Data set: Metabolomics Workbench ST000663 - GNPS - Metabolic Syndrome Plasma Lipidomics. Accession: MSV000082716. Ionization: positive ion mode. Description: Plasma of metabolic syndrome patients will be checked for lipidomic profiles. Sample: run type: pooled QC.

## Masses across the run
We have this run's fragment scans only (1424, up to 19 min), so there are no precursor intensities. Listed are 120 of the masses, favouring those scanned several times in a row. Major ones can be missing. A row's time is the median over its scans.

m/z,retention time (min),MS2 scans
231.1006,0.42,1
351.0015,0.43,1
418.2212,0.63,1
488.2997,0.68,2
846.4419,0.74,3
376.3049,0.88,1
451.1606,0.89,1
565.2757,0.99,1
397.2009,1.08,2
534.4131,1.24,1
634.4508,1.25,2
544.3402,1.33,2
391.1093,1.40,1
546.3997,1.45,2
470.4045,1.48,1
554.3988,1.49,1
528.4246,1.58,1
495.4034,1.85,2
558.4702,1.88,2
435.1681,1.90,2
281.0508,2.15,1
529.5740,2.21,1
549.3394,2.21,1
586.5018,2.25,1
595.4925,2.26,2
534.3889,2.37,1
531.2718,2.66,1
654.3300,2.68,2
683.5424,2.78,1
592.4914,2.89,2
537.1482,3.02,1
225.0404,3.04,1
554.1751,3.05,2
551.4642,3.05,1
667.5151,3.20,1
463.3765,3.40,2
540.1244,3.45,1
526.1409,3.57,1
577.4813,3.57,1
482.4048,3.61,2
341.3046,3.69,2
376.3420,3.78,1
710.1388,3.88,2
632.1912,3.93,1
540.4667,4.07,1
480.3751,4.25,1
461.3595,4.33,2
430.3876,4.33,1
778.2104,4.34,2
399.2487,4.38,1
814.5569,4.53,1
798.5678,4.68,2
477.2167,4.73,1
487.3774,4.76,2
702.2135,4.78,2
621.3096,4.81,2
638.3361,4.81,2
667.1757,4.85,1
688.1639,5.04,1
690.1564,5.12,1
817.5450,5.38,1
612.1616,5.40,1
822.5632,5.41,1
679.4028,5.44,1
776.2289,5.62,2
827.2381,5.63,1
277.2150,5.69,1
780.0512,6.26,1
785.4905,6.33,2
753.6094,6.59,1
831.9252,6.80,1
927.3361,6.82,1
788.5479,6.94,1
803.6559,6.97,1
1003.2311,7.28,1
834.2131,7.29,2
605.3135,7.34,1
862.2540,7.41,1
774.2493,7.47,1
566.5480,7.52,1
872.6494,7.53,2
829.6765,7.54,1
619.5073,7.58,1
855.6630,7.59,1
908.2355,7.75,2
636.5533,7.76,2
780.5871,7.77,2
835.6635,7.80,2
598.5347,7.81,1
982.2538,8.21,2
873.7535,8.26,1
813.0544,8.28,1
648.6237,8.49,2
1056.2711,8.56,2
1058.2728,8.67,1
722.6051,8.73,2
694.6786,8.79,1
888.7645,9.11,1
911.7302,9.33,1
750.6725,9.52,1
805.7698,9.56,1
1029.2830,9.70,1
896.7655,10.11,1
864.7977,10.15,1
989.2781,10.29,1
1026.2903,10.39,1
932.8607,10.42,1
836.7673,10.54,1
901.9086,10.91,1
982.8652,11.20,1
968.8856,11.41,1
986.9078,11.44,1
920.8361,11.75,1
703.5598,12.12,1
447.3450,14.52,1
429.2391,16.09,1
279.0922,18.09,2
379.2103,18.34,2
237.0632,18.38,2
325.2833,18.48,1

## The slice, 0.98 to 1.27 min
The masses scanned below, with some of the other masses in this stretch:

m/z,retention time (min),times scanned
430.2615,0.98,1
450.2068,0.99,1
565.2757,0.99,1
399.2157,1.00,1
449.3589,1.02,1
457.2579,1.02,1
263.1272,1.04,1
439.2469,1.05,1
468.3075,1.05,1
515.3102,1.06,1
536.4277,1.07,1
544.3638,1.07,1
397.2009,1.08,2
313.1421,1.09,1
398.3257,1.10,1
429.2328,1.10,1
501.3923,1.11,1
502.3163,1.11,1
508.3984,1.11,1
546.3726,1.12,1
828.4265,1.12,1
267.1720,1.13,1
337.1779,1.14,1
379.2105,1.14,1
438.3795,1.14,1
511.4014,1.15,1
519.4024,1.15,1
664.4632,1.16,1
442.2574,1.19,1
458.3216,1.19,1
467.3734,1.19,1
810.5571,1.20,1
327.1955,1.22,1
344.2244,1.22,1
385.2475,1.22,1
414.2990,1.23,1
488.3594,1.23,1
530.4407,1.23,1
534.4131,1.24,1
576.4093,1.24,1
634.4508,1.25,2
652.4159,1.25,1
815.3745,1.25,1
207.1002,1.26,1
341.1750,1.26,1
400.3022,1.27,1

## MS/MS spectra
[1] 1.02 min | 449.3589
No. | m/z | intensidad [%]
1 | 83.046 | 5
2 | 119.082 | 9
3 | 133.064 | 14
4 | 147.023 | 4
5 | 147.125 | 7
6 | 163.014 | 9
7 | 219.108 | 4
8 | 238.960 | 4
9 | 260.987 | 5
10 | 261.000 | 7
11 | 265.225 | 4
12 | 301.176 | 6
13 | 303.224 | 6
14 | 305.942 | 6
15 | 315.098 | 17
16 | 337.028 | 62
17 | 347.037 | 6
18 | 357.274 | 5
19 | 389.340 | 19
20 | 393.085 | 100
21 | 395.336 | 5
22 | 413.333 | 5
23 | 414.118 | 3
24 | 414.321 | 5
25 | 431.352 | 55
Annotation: Losses from the precursor: H2O to 431.352, C2H4O2 to 389.340. Fragments with one fitting formula: 147.125 C5H15N4O+. No confident formula. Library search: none.

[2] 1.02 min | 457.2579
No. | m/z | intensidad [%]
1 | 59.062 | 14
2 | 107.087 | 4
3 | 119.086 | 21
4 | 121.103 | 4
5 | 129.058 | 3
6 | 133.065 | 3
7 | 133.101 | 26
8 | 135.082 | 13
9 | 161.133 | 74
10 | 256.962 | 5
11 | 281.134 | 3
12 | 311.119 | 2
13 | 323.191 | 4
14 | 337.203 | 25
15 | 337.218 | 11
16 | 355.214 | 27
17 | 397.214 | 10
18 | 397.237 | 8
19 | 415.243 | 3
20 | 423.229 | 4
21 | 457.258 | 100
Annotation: Tentative composition C27H37O6+. This ion alone may not settle the call.
Peak formulas, by exact mass: 119.086 C9H11+; 133.101 C10H13+; 161.133 C12H17+; 337.203 C19H29O5+; 337.218 C23H29O2+; 355.214 C19H31O6+; 397.237 C25H33O4+; 457.258 C27H37O6+ (precursor)

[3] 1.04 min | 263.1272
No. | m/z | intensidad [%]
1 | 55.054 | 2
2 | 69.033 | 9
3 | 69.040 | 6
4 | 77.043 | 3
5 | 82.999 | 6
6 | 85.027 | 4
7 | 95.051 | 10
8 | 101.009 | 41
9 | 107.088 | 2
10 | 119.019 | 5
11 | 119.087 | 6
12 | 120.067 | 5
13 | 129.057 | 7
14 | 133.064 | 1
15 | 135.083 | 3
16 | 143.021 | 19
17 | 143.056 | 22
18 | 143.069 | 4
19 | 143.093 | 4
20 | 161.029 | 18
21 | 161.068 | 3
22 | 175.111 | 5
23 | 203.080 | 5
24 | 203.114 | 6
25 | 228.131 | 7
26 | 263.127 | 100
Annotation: Tentative composition C15H19O4+. A better scan would help confirm this. Much of the strong signal is not assigned to this ion.

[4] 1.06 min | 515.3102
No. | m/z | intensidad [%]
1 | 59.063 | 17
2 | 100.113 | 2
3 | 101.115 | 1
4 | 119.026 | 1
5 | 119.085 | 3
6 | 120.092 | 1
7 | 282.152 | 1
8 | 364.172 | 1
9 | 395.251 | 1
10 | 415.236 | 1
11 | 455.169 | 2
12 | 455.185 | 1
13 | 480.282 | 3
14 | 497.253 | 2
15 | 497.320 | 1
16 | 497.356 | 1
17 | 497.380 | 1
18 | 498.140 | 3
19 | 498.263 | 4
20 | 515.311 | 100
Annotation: Fragments with one fitting formula: 119.085 C9H11+, 100.113 C6H14N+. No confident formula. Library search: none.

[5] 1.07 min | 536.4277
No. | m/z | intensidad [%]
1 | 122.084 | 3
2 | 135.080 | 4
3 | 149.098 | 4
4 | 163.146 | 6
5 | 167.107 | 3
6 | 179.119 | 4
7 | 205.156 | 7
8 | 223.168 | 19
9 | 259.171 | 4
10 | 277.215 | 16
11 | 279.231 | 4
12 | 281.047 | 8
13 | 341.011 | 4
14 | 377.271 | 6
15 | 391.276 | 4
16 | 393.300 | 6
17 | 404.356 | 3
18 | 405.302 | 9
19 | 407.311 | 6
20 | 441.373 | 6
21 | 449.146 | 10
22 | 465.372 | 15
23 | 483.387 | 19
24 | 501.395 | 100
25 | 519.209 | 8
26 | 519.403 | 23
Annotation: Tentative composition C32H58NO5+. A better scan would help confirm this.
Peak formulas, by exact mass: 223.168 C14H23O2+; 259.171 C17H23O2+; 277.215 C18H29O2+; 279.231 C18H31O2+; 377.271 C23H37O4+; 393.300 C24H41O4+; 405.302 C25H41O4+; 441.373 C30H49O2+; 465.372 C32H49O2+; 483.387 C32H51O3+; 501.395 C32H53O4+; 519.403 C32H55O5+

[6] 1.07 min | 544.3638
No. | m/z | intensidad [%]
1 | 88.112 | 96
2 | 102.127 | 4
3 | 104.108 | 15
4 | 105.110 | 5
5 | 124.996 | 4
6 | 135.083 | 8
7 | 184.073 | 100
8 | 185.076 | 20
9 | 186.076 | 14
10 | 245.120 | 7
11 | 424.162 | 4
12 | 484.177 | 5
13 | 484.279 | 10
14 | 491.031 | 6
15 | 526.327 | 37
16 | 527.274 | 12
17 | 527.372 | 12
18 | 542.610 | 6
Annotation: Fragments with one fitting formula: 104.108 C5H14NO+, 88.112 C5H14N+. No confident formula. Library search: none.

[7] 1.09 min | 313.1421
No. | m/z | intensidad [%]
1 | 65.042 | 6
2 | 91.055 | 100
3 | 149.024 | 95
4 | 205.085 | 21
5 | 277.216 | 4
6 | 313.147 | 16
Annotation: The ion is C19H21O4+. A better scan would help confirm this.
Peak formulas, by exact mass: 149.024 C8H5O3+; 205.085 C12H13O3+; 313.147 C19H21O4+ (precursor)

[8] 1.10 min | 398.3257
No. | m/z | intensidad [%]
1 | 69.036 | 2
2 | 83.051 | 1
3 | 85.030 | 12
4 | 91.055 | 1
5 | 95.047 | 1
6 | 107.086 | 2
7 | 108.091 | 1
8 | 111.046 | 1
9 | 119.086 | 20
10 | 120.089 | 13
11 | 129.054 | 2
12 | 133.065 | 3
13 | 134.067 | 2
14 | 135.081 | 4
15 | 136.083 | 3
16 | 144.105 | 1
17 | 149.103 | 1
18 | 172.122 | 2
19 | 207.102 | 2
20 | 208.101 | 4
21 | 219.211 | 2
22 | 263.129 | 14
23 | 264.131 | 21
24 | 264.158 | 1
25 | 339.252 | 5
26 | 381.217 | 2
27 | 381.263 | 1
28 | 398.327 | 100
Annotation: Tentative composition C23H44NO4+.

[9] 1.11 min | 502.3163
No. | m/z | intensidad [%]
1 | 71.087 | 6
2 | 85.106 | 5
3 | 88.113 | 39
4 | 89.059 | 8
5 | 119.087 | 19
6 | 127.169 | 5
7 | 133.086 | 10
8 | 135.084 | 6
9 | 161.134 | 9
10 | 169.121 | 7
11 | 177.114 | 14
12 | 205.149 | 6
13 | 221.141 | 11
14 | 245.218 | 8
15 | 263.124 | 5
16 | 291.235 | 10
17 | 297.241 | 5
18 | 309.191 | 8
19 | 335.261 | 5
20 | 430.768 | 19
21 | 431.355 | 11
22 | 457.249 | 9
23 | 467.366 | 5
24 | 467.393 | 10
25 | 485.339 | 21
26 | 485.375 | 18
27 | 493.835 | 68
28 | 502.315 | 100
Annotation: Fragments with one fitting formula: 161.134 C12H17+, 89.059 C4H9O2+, 88.113 C5H14N+, 71.087 C5H11+. No confident formula. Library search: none.

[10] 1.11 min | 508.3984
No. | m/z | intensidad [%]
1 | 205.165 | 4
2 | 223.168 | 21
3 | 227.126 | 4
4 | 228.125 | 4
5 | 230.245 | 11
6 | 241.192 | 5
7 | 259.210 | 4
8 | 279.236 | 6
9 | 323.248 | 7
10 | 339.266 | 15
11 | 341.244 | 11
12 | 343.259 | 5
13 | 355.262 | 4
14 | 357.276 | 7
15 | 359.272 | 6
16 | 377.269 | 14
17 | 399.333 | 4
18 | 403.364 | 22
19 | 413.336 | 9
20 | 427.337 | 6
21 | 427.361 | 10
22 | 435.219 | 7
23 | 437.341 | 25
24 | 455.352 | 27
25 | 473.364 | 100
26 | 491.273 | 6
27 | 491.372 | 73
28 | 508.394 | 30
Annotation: Tentative composition C30H54NO5+.
Peak formulas, by exact mass: 223.168 C14H23O2+; 228.125 C11H18NO4+; 377.269 C23H37O4+; 437.341 C30H45O2+; 455.352 C30H47O3+; 473.364 C30H49O4+; 491.372 C30H51O5+

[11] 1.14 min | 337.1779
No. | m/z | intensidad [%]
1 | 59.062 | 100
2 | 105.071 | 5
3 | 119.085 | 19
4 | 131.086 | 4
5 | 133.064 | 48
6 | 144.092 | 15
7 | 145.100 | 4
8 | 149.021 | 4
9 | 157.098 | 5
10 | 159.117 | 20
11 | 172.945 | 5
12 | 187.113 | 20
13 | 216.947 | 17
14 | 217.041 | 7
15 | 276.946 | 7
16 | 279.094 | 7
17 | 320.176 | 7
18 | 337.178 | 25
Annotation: Fragments with one fitting formula: 159.117 C12H15+, 119.085 C9H11+. No confident formula. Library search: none.

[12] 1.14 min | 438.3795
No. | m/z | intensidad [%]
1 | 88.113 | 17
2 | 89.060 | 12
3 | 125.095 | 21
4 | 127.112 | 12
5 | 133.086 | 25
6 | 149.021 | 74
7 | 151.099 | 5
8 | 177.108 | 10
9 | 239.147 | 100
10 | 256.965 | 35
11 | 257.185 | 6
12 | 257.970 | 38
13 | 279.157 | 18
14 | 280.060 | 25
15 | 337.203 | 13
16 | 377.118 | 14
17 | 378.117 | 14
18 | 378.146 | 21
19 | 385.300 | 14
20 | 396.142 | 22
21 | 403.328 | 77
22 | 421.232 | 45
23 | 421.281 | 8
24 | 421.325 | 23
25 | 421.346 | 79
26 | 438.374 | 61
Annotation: Tentative composition C23H52NO6+. A better scan would help confirm this.

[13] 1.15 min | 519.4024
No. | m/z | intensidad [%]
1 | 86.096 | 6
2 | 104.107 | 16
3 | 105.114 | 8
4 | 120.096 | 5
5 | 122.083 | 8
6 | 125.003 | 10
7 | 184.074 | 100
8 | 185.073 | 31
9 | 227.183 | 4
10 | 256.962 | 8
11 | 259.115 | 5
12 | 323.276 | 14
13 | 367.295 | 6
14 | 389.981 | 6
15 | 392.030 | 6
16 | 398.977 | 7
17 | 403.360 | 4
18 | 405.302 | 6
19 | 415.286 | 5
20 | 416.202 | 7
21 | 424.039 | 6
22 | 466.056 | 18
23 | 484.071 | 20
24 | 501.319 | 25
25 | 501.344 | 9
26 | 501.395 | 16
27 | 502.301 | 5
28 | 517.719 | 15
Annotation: Losses from the precursor: H2O to 501.395. Fragments with one fitting formula: 105.114 C3H13N4+, 104.107 C5H14NO+, 86.096 C5H12N+. Commonly read as 104.107 (choline), though other structures fit. No confident formula. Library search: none.

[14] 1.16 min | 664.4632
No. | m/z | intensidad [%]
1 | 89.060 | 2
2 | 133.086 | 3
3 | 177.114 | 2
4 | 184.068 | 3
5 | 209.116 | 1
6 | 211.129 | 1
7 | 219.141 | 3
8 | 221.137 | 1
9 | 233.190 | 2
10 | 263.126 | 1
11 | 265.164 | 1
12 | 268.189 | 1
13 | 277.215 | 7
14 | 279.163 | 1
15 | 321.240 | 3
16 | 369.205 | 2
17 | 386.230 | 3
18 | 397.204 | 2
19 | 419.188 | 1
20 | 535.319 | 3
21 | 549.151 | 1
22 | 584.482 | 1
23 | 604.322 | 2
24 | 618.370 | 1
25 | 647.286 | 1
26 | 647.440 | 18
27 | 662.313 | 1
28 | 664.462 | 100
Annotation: Losses from the precursor: NH3 to 647.440. Fragments with one fitting formula: 89.060 C4H9O2+. No confident formula. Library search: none.

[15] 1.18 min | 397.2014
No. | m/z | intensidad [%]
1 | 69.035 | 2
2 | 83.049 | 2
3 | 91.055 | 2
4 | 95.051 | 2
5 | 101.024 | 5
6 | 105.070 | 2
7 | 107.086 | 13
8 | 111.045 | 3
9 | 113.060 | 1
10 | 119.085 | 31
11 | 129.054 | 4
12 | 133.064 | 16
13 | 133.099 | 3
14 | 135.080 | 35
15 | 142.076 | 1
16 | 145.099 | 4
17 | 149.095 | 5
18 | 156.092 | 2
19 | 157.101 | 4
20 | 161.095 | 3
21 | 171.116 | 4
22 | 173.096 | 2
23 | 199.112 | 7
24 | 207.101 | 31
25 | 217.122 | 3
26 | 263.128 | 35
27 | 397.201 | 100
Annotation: Tentative composition C24H29O5+.
Structure candidates for C24H30O6 [M+H-H2O]+, most likely first: 0.10 Dimethyldibenzylidene sorbitol, Cc1ccc(C2OC3COC(c4ccc(C)c(C)c4)OC3C(C(O)CO)O2)cc1C; 0.03 Cc1cc(C)cc(C2OC3COC(c4cc(C)cc(C)c4)OC3C(C(O)CO)O2)c1; 0.87 something else
Peak formulas, by exact mass: 83.049 C5H7O+; 91.055 C7H7+; 101.024 C4H5O3+; 105.070 C8H9+; 107.086 C8H11+; 111.045 C6H7O2+; 119.085 C9H11+; 129.054 C6H9O3+; 133.064 C9H9O+; 135.080 C9H11O+; 149.095 C10H13O+; 157.101 C12H13+; 171.116 C13H15+; 173.096 C12H13O+; 199.112 C14H15O+; 207.101 C12H15O3+; 217.122 C14H17O2+; 263.128 C15H19O4+; 397.201 C24H29O5+ (precursor)

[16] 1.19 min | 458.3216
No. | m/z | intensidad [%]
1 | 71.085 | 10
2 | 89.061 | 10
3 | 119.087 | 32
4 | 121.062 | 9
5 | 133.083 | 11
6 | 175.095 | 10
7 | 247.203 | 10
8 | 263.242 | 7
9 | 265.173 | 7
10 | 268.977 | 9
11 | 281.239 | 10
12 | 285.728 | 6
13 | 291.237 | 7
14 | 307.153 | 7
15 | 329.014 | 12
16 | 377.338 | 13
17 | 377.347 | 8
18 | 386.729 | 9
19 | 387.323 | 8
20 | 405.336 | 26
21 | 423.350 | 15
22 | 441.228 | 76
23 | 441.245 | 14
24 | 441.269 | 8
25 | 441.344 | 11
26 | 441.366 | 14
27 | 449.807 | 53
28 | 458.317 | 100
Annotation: Fragments with one fitting formula: 89.061 C4H9O2+, 71.085 C5H11+. No confident formula. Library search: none.

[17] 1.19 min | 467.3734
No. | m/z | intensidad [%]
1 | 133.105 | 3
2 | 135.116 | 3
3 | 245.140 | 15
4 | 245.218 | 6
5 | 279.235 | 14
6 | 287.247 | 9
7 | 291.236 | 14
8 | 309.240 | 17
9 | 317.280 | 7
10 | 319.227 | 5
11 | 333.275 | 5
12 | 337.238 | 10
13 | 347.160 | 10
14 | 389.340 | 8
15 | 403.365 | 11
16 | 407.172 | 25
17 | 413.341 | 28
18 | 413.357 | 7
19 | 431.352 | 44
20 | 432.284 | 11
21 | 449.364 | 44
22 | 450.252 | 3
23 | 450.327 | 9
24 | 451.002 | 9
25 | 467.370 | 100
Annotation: Tentative composition C28H51O5+. A better scan would help confirm this.

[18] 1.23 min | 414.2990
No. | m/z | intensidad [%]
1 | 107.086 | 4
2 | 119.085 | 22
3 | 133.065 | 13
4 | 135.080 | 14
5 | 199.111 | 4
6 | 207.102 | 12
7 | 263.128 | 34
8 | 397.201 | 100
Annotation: Tentative composition C26H40NO3+. Much of the strong signal is not assigned to this ion.

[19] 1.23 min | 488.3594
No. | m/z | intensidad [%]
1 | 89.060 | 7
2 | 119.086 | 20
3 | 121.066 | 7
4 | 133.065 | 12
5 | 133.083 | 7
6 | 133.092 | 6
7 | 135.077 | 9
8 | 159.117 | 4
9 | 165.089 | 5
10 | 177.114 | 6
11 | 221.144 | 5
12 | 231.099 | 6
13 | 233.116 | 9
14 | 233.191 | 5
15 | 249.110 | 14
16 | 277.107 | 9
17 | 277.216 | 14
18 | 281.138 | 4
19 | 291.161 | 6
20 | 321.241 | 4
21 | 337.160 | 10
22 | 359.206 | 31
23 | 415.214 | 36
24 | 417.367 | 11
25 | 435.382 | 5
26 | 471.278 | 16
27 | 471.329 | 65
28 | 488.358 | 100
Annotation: Tentatively CC(C)(C)CC(C)(C)c1ccc(OCCOCCOCCOCCOCCOCCO)cc1 (C26H46O7, [M+NH4]+). A better scan would help confirm this.
Structure candidates for C26H46O7 [M+NH4]+, most likely first: 0.62 CC(C)(C)CC(C)(C)c1ccc(OCCOCCOCCOCCOCCOCCO)cc1; 0.38 something else
Peak formulas, by exact mass: 119.086 C9H11+; 121.066 C8H9O+; 133.065 C9H9O+; 159.117 C12H15+; 233.116 C14H17O3+; 233.191 C16H25O+; 359.206 C18H31O7+; 471.329 C26H47O7+; 488.358 C26H50NO7+ (precursor)

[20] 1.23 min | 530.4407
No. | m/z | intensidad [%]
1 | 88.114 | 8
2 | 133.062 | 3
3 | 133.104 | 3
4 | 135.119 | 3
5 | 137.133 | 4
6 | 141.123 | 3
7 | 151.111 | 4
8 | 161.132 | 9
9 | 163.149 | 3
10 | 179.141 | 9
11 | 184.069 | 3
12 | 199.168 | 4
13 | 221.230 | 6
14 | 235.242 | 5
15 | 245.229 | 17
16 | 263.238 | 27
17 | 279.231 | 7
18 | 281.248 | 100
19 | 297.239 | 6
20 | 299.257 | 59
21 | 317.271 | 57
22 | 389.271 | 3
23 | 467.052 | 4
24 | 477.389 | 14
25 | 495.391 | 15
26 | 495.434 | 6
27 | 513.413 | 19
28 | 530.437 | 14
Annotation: The ion is C30H60NO6+.
Peak formulas, by exact mass: 161.132 C12H17+; 235.242 C17H31+; 263.238 C18H31O+; 279.231 C18H31O2+; 281.248 C18H33O2+; 299.257 C18H35O3+; 317.271 C18H37O4+; 513.413 C30H57O6+; 530.437 C30H60NO6+ (precursor)

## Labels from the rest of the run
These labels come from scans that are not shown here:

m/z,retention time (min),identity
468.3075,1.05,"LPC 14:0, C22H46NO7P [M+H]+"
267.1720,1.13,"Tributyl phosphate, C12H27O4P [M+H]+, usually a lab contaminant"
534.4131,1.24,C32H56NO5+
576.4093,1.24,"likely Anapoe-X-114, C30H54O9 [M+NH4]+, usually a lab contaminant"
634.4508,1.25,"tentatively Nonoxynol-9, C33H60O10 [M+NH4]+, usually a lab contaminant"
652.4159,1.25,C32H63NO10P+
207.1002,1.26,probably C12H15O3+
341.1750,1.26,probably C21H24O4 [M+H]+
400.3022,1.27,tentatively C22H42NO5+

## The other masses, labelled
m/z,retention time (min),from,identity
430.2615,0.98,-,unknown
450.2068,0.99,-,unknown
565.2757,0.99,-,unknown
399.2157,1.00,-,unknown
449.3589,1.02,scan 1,unknown
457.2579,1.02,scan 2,tentatively C27H37O6+
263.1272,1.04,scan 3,tentatively C15H19O4+ (the spectrum may be mixed)
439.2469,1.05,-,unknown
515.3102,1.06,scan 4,unknown
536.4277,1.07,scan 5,tentatively C32H58NO5+
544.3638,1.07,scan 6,unknown
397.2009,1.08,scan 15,tentatively C24H29O5+
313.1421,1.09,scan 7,probably C19H21O4+
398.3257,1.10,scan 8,tentatively C23H44NO4+
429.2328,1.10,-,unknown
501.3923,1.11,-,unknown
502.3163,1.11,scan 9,unknown
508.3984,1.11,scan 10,tentatively C30H54NO5+
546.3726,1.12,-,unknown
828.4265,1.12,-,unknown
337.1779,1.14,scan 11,unknown
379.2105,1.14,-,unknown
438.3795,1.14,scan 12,tentatively C23H52NO6+
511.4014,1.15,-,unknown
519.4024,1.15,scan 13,unknown
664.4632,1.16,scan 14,unknown
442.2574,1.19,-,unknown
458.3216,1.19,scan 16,unknown
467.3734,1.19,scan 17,tentatively C28H51O5+
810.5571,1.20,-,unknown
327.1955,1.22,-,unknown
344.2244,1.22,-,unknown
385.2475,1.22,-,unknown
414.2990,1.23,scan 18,tentatively C26H40NO3+ (the spectrum may be mixed)
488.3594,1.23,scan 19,"tentatively CC(C)(C)CC(C)(C)c1ccc(OCCOCCOCCOCCOCCOCCO)cc1, C26H46O7 [M+NH4]+, usually a lab contaminant"
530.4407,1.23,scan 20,C30H60NO6+
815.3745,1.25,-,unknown